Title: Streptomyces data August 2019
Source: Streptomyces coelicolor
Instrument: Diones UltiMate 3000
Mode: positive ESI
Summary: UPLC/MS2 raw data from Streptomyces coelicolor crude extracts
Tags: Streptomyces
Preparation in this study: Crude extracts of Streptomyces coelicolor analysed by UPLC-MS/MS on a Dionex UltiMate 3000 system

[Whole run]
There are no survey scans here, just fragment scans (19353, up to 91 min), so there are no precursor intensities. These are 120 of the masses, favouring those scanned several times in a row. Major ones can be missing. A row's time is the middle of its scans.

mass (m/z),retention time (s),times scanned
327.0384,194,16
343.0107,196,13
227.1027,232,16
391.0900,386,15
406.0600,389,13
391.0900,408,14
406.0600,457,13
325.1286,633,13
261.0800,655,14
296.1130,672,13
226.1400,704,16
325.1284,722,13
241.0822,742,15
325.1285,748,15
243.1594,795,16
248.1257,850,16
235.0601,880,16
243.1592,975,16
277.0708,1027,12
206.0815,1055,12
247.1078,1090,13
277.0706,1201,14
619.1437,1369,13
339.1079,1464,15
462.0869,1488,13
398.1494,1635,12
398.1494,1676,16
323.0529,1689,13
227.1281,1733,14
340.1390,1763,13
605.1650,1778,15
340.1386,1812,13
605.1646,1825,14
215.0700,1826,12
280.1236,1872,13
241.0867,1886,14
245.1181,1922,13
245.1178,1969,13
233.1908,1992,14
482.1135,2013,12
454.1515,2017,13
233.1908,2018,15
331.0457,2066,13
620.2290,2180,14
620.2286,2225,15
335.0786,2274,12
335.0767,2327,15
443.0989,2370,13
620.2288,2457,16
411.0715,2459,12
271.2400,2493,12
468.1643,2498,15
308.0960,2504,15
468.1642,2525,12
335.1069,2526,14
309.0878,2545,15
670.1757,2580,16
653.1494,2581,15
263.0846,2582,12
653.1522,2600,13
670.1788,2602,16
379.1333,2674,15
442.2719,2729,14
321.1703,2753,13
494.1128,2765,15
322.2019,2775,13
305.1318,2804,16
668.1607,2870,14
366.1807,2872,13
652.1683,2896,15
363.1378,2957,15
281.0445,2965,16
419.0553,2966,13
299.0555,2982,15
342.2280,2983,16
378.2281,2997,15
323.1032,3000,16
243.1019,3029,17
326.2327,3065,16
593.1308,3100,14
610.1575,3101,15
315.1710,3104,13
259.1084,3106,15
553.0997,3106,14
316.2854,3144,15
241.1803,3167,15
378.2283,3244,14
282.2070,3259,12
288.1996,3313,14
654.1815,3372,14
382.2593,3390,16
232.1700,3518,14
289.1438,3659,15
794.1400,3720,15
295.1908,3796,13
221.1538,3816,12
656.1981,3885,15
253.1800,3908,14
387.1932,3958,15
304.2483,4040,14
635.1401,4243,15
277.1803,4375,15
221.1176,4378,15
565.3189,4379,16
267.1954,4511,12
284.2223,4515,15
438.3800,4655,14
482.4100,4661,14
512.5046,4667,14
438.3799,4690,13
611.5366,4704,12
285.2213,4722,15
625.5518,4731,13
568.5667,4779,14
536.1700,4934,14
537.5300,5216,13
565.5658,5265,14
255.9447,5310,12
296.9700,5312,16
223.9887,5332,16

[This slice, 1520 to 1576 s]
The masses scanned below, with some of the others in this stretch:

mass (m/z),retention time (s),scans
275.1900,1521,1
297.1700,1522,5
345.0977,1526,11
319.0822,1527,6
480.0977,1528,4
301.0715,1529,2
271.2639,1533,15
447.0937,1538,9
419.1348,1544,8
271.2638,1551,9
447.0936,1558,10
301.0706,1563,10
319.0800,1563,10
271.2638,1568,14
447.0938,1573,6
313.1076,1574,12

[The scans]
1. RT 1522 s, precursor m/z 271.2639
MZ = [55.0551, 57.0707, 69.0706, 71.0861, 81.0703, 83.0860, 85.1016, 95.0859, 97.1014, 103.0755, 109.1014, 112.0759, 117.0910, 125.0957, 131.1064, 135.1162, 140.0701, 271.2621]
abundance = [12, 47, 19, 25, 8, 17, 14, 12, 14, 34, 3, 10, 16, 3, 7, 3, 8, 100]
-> Ion C17H35O2+, likely [M+H]+ of C17H34O2; structure open.
Structure candidates for C17H34O2 [M+H]+, most likely first:
Methyl hexadecanoate, CCCCCCCCCCCCCCCC(=O)OC 0.38
something else 0.62
Peak formulas, by exact mass:
55.0551: C4H7+
57.0707: C4H9+
69.0706: C5H9+
71.0861: C5H11+
81.0703: C6H9+
83.0860: C6H11+
85.1016: C6H13+
95.0859: C7H11+
97.1014: C7H13+
103.0755: C5H11O2+
109.1014: C8H13+
117.0910: C6H13O2+
125.0957: C8H13O+
131.1064: C7H15O2+
135.1162: C10H15+
271.2621: C17H35O2+ (precursor)

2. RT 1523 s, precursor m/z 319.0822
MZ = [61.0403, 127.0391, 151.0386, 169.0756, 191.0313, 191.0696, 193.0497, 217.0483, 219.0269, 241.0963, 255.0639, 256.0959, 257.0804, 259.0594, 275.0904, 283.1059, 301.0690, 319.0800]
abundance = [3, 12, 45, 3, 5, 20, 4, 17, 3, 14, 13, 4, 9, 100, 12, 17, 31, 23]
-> Tentative: Octoketide 4b (C16H14O7, [M+H]+), Cc1cc(O)cc2c1C(=O)CC(O)(Cc1cc(=O)cc(O)o1)O2, or a close isomer.
Peak formulas, by exact mass:
127.0391: C6H7O3+
151.0386: C8H7O3+
191.0696: C11H11O3+
193.0497: C10H9O4+
217.0483: C12H9O4+
259.0594: C14H11O5+ loss of C2H4O2
301.0690: C16H13O6+ loss of H2O
319.0800: C16H15O7+ (precursor)

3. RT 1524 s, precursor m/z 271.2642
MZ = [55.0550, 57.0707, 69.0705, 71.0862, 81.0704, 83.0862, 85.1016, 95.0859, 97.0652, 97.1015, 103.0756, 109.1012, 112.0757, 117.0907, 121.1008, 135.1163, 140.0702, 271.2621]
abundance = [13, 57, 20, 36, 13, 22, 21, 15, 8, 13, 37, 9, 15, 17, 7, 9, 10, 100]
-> Ion C17H35O2+, likely [M+H]+ of C17H34O2; structure open. Class: Fatty Acyls.
Structure candidates for C17H34O2 [M+H]+, most likely first:
Methyl hexadecanoate, CCCCCCCCCCCCCCCC(=O)OC 0.38
something else 0.62
Peak formulas, by exact mass:
55.0550: C4H7+
57.0707: C4H9+
69.0705: C5H9+
71.0862: C5H11+
81.0704: C6H9+
83.0862: C6H11+
85.1016: C6H13+
95.0859: C7H11+
97.0652: C6H9O+
97.1015: C7H13+
103.0756: C5H11O2+
109.1012: C8H13+
117.0907: C6H13O2+
121.1008: C9H13+
135.1163: C10H15+
271.2621: C17H35O2+ (precursor)

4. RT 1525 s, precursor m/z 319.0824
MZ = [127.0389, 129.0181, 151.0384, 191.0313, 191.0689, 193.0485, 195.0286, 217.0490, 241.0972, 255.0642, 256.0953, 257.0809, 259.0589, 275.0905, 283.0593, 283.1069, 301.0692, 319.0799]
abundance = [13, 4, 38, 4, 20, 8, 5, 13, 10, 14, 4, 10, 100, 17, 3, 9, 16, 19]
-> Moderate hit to Octoketide 4b, Cc1cc(O)cc2c1C(=O)CC(O)(Cc1cc(=O)cc(O)o1)O2; C16H14O7 as [M+H]+. The formula is firmer than the structure. Compound class: Organoheterocyclic compounds / Benzopyrans.
Peak formulas, by exact mass:
127.0389: C6H7O3+
151.0384: C8H7O3+
191.0689: C11H11O3+
193.0485: C10H9O4+
195.0286: C9H7O5+
217.0490: C12H9O4+
259.0589: C14H11O5+ loss of C2H4O2
301.0692: C16H13O6+ loss of H2O
319.0799: C16H15O7+ (precursor)

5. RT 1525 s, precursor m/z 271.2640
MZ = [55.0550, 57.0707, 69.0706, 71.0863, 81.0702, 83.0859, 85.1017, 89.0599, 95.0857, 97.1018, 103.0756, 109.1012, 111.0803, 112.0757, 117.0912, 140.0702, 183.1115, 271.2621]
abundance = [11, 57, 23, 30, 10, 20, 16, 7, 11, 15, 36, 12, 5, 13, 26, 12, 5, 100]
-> Ion C17H35O2+, likely [M+H]+ of C17H34O2; structure open.
Structure candidates for C17H34O2 [M+H]+, most likely first:
Methyl hexadecanoate, CCCCCCCCCCCCCCCC(=O)OC 0.38
something else 0.62
Peak formulas, by exact mass:
55.0550: C4H7+
57.0707: C4H9+
69.0706: C5H9+
71.0863: C5H11+
81.0702: C6H9+
83.0859: C6H11+
85.1017: C6H13+
95.0857: C7H11+
97.1018: C7H13+
103.0756: C5H11O2+
109.1012: C8H13+
111.0803: C7H11O+
117.0912: C6H13O2+
271.2621: C17H35O2+ (precursor)

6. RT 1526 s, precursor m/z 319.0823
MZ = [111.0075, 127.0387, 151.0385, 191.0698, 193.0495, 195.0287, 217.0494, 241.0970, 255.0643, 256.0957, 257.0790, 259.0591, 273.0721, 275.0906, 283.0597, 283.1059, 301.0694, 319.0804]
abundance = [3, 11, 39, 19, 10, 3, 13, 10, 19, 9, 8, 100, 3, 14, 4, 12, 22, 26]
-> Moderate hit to Octoketide 4b, Cc1cc(O)cc2c1C(=O)CC(O)(Cc1cc(=O)cc(O)o1)O2; C16H14O7 as [M+H]+. The formula is firmer than the structure. Class: Organoheterocyclic compounds > Benzopyrans.
Peak formulas, by exact mass:
111.0075: C5H3O3+
127.0387: C6H7O3+
151.0385: C8H7O3+
191.0698: C11H11O3+
193.0495: C10H9O4+
195.0287: C9H7O5+
217.0494: C12H9O4+
259.0591: C14H11O5+ loss of C2H4O2
301.0694: C16H13O6+ loss of H2O
319.0804: C16H15O7+ (precursor)

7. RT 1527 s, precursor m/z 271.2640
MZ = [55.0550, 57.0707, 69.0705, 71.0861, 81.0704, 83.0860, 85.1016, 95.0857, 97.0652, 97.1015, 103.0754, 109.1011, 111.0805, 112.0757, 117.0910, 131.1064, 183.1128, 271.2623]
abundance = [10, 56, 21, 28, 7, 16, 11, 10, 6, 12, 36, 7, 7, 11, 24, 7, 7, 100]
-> Ion C17H35O2+, likely [M+H]+ of C17H34O2; structure open. Class: Fatty Acyls.
Structure candidates for C17H34O2 [M+H]+, most likely first:
Methyl hexadecanoate, CCCCCCCCCCCCCCCC(=O)OC 0.38
something else 0.62
Peak formulas, by exact mass:
55.0550: C4H7+
57.0707: C4H9+
69.0705: C5H9+
71.0861: C5H11+
81.0704: C6H9+
83.0860: C6H11+
85.1016: C6H13+
95.0857: C7H11+
97.0652: C6H9O+
97.1015: C7H13+
103.0754: C5H11O2+
109.1011: C8H13+
111.0805: C7H11O+
117.0910: C6H13O2+
131.1064: C7H15O2+
271.2623: C17H35O2+ (precursor)

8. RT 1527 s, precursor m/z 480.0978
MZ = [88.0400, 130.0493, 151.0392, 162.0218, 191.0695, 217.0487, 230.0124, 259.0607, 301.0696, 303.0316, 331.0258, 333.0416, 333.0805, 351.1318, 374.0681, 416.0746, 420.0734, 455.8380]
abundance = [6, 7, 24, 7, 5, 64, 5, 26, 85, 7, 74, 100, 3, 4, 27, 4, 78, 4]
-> Low-mass fragments fit 130.0493 C5H8NO3+, 88.0400 C3H6NO2+. Tentative formulas, best first: C21H22NO10S+ 0.29.

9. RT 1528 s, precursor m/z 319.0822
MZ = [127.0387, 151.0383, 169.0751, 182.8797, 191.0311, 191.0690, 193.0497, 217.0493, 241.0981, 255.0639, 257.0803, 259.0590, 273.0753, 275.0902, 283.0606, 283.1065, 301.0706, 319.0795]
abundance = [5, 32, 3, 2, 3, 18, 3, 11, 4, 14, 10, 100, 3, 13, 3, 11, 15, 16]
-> Tentative: Octoketide 4b (C16H14O7, [M+H]+), Cc1cc(O)cc2c1C(=O)CC(O)(Cc1cc(=O)cc(O)o1)O2, or a close isomer.
Peak formulas, by exact mass:
127.0387: C6H7O3+
151.0383: C8H7O3+
191.0690: C11H11O3+
193.0497: C10H9O4+
217.0493: C12H9O4+
259.0590: C14H11O5+ loss of C2H4O2
301.0706: C16H13O6+ loss of H2O
319.0795: C16H15O7+ (precursor)

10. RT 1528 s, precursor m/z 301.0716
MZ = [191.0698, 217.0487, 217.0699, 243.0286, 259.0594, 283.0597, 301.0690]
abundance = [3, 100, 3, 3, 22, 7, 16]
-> Composition C16H13O6+; not identified further.
Peak formulas, by exact mass:
217.0487: C12H9O4+ loss of C4H4O2
259.0594: C14H11O5+ loss of C2H2O
283.0597: C16H11O5+ loss of H2O
301.0690: C16H13O6+ (precursor)

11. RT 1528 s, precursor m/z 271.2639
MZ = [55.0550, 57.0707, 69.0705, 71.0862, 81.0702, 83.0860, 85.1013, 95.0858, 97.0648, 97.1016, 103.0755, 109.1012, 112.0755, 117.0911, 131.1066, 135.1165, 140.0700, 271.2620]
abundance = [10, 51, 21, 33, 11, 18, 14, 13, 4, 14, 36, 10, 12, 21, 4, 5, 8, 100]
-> Ion C17H35O2+, likely [M+H]+ of C17H34O2; structure open. Class: Fatty Acyls.
Structure candidates for C17H34O2 [M+H]+, most likely first:
Methyl hexadecanoate, CCCCCCCCCCCCCCCC(=O)OC 0.38
something else 0.62
Peak formulas, by exact mass:
55.0550: C4H7+
57.0707: C4H9+
69.0705: C5H9+
71.0862: C5H11+
81.0702: C6H9+
83.0860: C6H11+
85.1013: C6H13+
95.0858: C7H11+
97.0648: C6H9O+
97.1016: C7H13+
103.0755: C5H11O2+
109.1012: C8H13+
117.0911: C6H13O2+
131.1066: C7H15O2+
135.1165: C10H15+
271.2620: C17H35O2+ (precursor)

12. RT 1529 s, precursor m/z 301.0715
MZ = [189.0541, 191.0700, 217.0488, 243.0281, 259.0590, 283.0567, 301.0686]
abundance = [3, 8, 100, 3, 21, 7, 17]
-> Composition C16H13O6+; not identified further.
Peak formulas, by exact mass:
217.0488: C12H9O4+ loss of C4H4O2
259.0590: C14H11O5+ loss of C2H2O
301.0686: C16H13O6+ (precursor)

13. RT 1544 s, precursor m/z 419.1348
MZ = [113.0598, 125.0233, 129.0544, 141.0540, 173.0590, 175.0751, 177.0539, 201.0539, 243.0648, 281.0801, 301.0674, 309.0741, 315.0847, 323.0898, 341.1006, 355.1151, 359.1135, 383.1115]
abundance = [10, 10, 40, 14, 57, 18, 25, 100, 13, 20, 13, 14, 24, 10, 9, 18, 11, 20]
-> Ion C21H23O9+, likely [M+H]+ of C21H22O9; structure open.
Peak formulas, by exact mass:
113.0598: C6H9O2+
125.0233: C6H5O3+
129.0544: C6H9O3+
141.0540: C7H9O3+
173.0590: C11H9O2+
175.0751: C11H11O2+
177.0539: C10H9O3+
201.0539: C12H9O3+
243.0648: C14H11O4+
281.0801: C17H13O4+
309.0741: C18H13O5+
315.0847: C17H15O6+
323.0898: C19H15O5+
341.1006: C19H17O6+ loss of C2H6O3
355.1151: C20H19O6+ loss of CH2O2 + H2O
359.1135: C19H19O7+ loss of C2H4O2
383.1115: C21H19O7+ loss of 2 H2O

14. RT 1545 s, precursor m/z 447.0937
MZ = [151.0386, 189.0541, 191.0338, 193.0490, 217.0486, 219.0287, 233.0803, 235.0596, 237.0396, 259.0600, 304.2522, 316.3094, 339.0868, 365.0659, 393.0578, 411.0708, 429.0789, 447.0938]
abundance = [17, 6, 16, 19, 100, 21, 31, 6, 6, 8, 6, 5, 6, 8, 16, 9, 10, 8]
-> Tentative composition C21H19O11+.
Peak formulas, by exact mass:
151.0386: C8H7O3+
189.0541: C11H9O3+
191.0338: C10H7O4+
193.0490: C10H9O4+
217.0486: C12H9O4+
219.0287: C11H7O5+
233.0803: C13H13O4+
235.0596: C12H11O5+
237.0396: C11H9O6+
259.0600: C14H11O5+
339.0868: C19H15O6+
365.0659: C20H13O7+
393.0578: C21H13O8+ loss of 3 H2O
411.0708: C21H15O9+ loss of 2 H2O
429.0789: C21H17O10+ loss of H2O
447.0938: C21H19O11+ (precursor)

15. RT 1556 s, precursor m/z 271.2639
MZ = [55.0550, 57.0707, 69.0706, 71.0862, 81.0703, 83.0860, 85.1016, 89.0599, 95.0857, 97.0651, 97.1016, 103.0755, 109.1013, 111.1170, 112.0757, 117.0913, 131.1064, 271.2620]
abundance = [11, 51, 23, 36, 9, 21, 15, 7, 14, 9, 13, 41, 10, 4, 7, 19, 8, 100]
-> Ion C17H35O2+, likely [M+H]+ of C17H34O2; structure open. Class: Fatty Acyls.
Structure candidates for C17H34O2 [M+H]+, most likely first:
Methyl hexadecanoate, CCCCCCCCCCCCCCCC(=O)OC 0.38
something else 0.62
Peak formulas, by exact mass:
55.0550: C4H7+
57.0707: C4H9+
69.0706: C5H9+
71.0862: C5H11+
81.0703: C6H9+
83.0860: C6H11+
85.1016: C6H13+
95.0857: C7H11+
97.0651: C6H9O+
97.1016: C7H13+
103.0755: C5H11O2+
109.1013: C8H13+
111.1170: C8H15+
117.0913: C6H13O2+
131.1064: C7H15O2+
271.2620: C17H35O2+ (precursor)

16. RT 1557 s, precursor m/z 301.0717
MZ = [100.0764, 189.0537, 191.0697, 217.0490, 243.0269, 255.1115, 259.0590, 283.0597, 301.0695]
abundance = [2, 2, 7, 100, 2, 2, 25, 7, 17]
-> Composition C16H13O6+; not identified further.
Peak formulas, by exact mass:
217.0490: C12H9O4+ loss of C4H4O2
259.0590: C14H11O5+ loss of C2H2O
283.0597: C16H11O5+ loss of H2O
301.0695: C16H13O6+ (precursor)

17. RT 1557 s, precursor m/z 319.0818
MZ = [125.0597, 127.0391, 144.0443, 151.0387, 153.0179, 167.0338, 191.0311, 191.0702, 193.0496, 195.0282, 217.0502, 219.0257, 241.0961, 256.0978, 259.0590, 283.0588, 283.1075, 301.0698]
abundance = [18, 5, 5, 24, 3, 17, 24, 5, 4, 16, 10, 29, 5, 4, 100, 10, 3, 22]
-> Formula C16H14O7, ion [M+H]+. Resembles Octoketide 4b (Cc1cc(O)cc2c1C(=O)CC(O)(Cc1cc(=O)cc(O)o1)O2) but not peak for peak; possibly an isomer. Compound class: Organoheterocyclic compounds > Benzopyrans.
Peak formulas, by exact mass:
125.0597: C7H9O2+
127.0391: C6H7O3+
151.0387: C8H7O3+
153.0179: C7H5O4+
191.0702: C11H11O3+
193.0496: C10H9O4+
195.0282: C9H7O5+
217.0502: C12H9O4+
259.0590: C14H11O5+ loss of C2H4O2
301.0698: C16H13O6+ loss of H2O

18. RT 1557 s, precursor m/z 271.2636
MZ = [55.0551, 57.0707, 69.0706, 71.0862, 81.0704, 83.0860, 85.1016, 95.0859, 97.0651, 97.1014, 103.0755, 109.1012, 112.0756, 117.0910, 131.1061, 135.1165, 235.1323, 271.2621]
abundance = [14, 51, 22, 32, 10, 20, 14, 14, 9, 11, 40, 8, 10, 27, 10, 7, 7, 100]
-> Ion C17H35O2+, likely [M+H]+ of C17H34O2; structure open. Class: Fatty Acyls.
Structure candidates for C17H34O2 [M+H]+, most likely first:
Methyl hexadecanoate, CCCCCCCCCCCCCCCC(=O)OC 0.38
something else 0.62
Peak formulas, by exact mass:
55.0551: C4H7+
57.0707: C4H9+
69.0706: C5H9+
71.0862: C5H11+
81.0704: C6H9+
83.0860: C6H11+
85.1016: C6H13+
95.0859: C7H11+
97.0651: C6H9O+
97.1014: C7H13+
103.0755: C5H11O2+
109.1012: C8H13+
117.0910: C6H13O2+
131.1061: C7H15O2+
135.1165: C10H15+
271.2621: C17H35O2+ (precursor)

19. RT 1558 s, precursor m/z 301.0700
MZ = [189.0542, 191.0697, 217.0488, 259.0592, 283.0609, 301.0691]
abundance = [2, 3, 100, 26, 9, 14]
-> Composition C16H13O6+; not identified further.
Peak formulas, by exact mass:
217.0488: C12H9O4+ loss of C4H4O2
259.0592: C14H11O5+ loss of C2H2O
283.0609: C16H11O5+ loss of H2O
301.0691: C16H13O6+ (precursor)

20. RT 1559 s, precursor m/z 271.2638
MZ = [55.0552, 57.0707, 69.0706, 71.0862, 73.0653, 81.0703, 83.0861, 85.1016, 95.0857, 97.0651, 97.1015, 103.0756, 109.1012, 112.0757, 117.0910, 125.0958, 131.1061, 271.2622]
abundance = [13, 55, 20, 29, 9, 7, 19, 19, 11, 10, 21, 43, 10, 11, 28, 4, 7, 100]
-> Ion C17H35O2+, likely [M+H]+ of C17H34O2; structure open. Class: Fatty Acyls.
Structure candidates for C17H34O2 [M+H]+, most likely first:
Methyl hexadecanoate, CCCCCCCCCCCCCCCC(=O)OC 0.38
something else 0.62
Peak formulas, by exact mass:
57.0707: C4H9+
69.0706: C5H9+
71.0862: C5H11+
73.0653: C4H9O+
81.0703: C6H9+
83.0861: C6H11+
85.1016: C6H13+
95.0857: C7H11+
97.0651: C6H9O+
97.1015: C7H13+
103.0756: C5H11O2+
109.1012: C8H13+
117.0910: C6H13O2+
125.0958: C8H13O+
131.1061: C7H15O2+
271.2622: C17H35O2+ (precursor)

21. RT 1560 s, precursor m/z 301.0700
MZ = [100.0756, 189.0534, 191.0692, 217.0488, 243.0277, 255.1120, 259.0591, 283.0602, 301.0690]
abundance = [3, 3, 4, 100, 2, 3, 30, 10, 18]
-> Composition C16H13O6+; not identified further.
Peak formulas, by exact mass:
217.0488: C12H9O4+ loss of C4H4O2
259.0591: C14H11O5+ loss of C2H2O
283.0602: C16H11O5+ loss of H2O
301.0690: C16H13O6+ (precursor)

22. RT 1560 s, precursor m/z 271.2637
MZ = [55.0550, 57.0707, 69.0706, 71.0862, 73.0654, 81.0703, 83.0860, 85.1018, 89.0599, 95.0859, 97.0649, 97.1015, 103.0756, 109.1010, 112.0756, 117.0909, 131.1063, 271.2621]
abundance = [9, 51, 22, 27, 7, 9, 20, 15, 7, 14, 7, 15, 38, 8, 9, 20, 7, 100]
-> Ion C17H35O2+, likely [M+H]+ of C17H34O2; structure open. Class: Fatty Acyls.
Structure candidates for C17H34O2 [M+H]+, most likely first:
Methyl hexadecanoate, CCCCCCCCCCCCCCCC(=O)OC 0.38
something else 0.62
Peak formulas, by exact mass:
55.0550: C4H7+
57.0707: C4H9+
69.0706: C5H9+
71.0862: C5H11+
73.0654: C4H9O+
81.0703: C6H9+
83.0860: C6H11+
85.1018: C6H13+
95.0859: C7H11+
97.0649: C6H9O+
97.1015: C7H13+
103.0756: C5H11O2+
109.1010: C8H13+
117.0909: C6H13O2+
131.1063: C7H15O2+
271.2621: C17H35O2+ (precursor)

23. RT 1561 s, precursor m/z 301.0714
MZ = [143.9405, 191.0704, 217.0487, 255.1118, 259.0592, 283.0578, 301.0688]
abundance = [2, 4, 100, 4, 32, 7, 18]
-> Composition C16H13O6+; not identified further.
Peak formulas, by exact mass:
217.0487: C12H9O4+ loss of C4H4O2
259.0592: C14H11O5+ loss of C2H2O
301.0688: C16H13O6+ (precursor)

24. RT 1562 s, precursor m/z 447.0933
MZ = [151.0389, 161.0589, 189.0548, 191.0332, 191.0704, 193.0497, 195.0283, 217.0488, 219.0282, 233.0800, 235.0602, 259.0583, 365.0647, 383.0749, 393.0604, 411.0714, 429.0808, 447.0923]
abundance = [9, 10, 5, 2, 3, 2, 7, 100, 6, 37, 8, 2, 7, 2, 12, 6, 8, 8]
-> Tentative composition C21H19O11+.
Peak formulas, by exact mass:
151.0389: C8H7O3+
161.0589: C10H9O2+
189.0548: C11H9O3+
195.0283: C9H7O5+
217.0488: C12H9O4+
219.0282: C11H7O5+
233.0800: C13H13O4+
235.0602: C12H11O5+
365.0647: C20H13O7+
393.0604: C21H13O8+ loss of 3 H2O
411.0714: C21H15O9+ loss of 2 H2O
429.0808: C21H17O10+ loss of H2O
447.0923: C21H19O11+ (precursor)

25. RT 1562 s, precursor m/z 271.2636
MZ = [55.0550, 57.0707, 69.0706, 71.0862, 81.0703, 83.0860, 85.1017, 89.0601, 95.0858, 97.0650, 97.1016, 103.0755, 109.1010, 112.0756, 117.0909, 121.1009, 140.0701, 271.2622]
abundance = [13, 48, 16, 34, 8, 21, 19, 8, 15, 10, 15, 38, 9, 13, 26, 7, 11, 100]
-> Ion C17H35O2+, likely [M+H]+ of C17H34O2; structure open. Class: Fatty Acyls.
Structure candidates for C17H34O2 [M+H]+, most likely first:
Methyl hexadecanoate, CCCCCCCCCCCCCCCC(=O)OC 0.38
something else 0.62
Peak formulas, by exact mass:
55.0550: C4H7+
57.0707: C4H9+
69.0706: C5H9+
71.0862: C5H11+
81.0703: C6H9+
83.0860: C6H11+
85.1017: C6H13+
95.0858: C7H11+
97.0650: C6H9O+
97.1016: C7H13+
103.0755: C5H11O2+
109.1010: C8H13+
117.0909: C6H13O2+
121.1009: C9H13+
271.2622: C17H35O2+ (precursor)

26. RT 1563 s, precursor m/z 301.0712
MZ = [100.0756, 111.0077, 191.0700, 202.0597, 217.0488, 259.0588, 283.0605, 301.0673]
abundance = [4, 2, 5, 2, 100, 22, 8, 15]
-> Composition C16H13O6+; not identified further.
Peak formulas, by exact mass:
217.0488: C12H9O4+ loss of C4H4O2
259.0588: C14H11O5+ loss of C2H2O
283.0605: C16H11O5+ loss of H2O
301.0673: C16H13O6+ (precursor)

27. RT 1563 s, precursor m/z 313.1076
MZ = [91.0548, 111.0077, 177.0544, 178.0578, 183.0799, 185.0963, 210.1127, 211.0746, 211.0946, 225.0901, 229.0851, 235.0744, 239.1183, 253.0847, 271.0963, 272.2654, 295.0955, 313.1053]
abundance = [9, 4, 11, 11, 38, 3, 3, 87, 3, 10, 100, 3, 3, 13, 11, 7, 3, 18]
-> Ion C18H17O5+, likely [M+H]+ of C18H16O5; structure open.
Peak formulas, by exact mass:
91.0548: C7H7+
177.0544: C10H9O3+
183.0799: C13H11O+
211.0746: C14H11O2+
225.0901: C15H13O2+ loss of C3H4O3
229.0851: C14H13O3+ loss of C4H4O2
253.0847: C16H13O3+ loss of C2H4O2
271.0963: C16H15O4+ loss of C2H2O
313.1053: C18H17O5+ (precursor)

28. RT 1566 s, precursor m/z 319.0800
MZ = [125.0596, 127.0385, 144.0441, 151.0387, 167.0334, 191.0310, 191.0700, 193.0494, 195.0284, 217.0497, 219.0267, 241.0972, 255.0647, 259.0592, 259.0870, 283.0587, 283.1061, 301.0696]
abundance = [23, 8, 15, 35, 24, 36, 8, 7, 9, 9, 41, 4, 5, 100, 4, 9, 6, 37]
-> Tentatively Octoketide 4b, Cc1cc(O)cc2c1C(=O)CC(O)(Cc1cc(=O)cc(O)o1)O2 or a related isomer (C16H14O7, [M+H]+). Class: Benzopyrans.
Structure candidates for C16H14O7 [M+H]+, most likely first:
Octoketide 4b, Cc1cc(O)cc2c1C(=O)CC(O)(Cc1cc(=O)cc(O)o1)O2 0.32
something else 0.68
Peak formulas, by exact mass:
125.0596: C7H9O2+
127.0385: C6H7O3+
151.0387: C8H7O3+
167.0334: C8H7O4+
191.0700: C11H11O3+
193.0494: C10H9O4+
195.0284: C9H7O5+
217.0497: C12H9O4+
255.0647: C15H11O4+ loss of CH2O2 + H2O
259.0592: C14H11O5+ loss of C2H4O2
283.0587: C16H11O5+ loss of 2 H2O
301.0696: C16H13O6+ loss of H2O

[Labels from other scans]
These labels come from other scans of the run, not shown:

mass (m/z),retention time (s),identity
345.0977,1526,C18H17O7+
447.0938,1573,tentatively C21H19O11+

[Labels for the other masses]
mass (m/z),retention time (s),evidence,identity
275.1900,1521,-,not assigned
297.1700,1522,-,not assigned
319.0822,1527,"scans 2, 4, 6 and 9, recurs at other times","tentatively Octoketide 4b or an isomer, C16H14O7 [M+H]+ (perhaps background, or a peak's tail)"
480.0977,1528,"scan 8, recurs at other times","not assigned (perhaps background, or a peak's tail)"
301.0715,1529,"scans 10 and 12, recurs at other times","C16H13O6+ (perhaps background, or a peak's tail)"
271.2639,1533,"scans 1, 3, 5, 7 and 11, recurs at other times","probably C17H34O2 [M+H]+ (perhaps background, or a peak's tail)"
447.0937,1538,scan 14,tentatively C21H19O11+
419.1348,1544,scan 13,probably C21H22O9 [M+H]+
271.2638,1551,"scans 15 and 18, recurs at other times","probably C17H34O2 [M+H]+ (perhaps background, or a peak's tail)"
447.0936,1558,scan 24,tentatively C21H19O11+
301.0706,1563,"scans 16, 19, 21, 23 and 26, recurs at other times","C16H13O6+ (perhaps background, or a peak's tail)"
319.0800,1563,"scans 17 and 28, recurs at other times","tentatively Octoketide 4b or an isomer, C16H14O7 [M+H]+ (perhaps background, or a peak's tail)"
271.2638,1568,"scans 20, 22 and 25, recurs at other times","probably C17H34O2 [M+H]+ (perhaps background, or a peak's tail)"
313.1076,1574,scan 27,probably C18H16O5 [M+H]+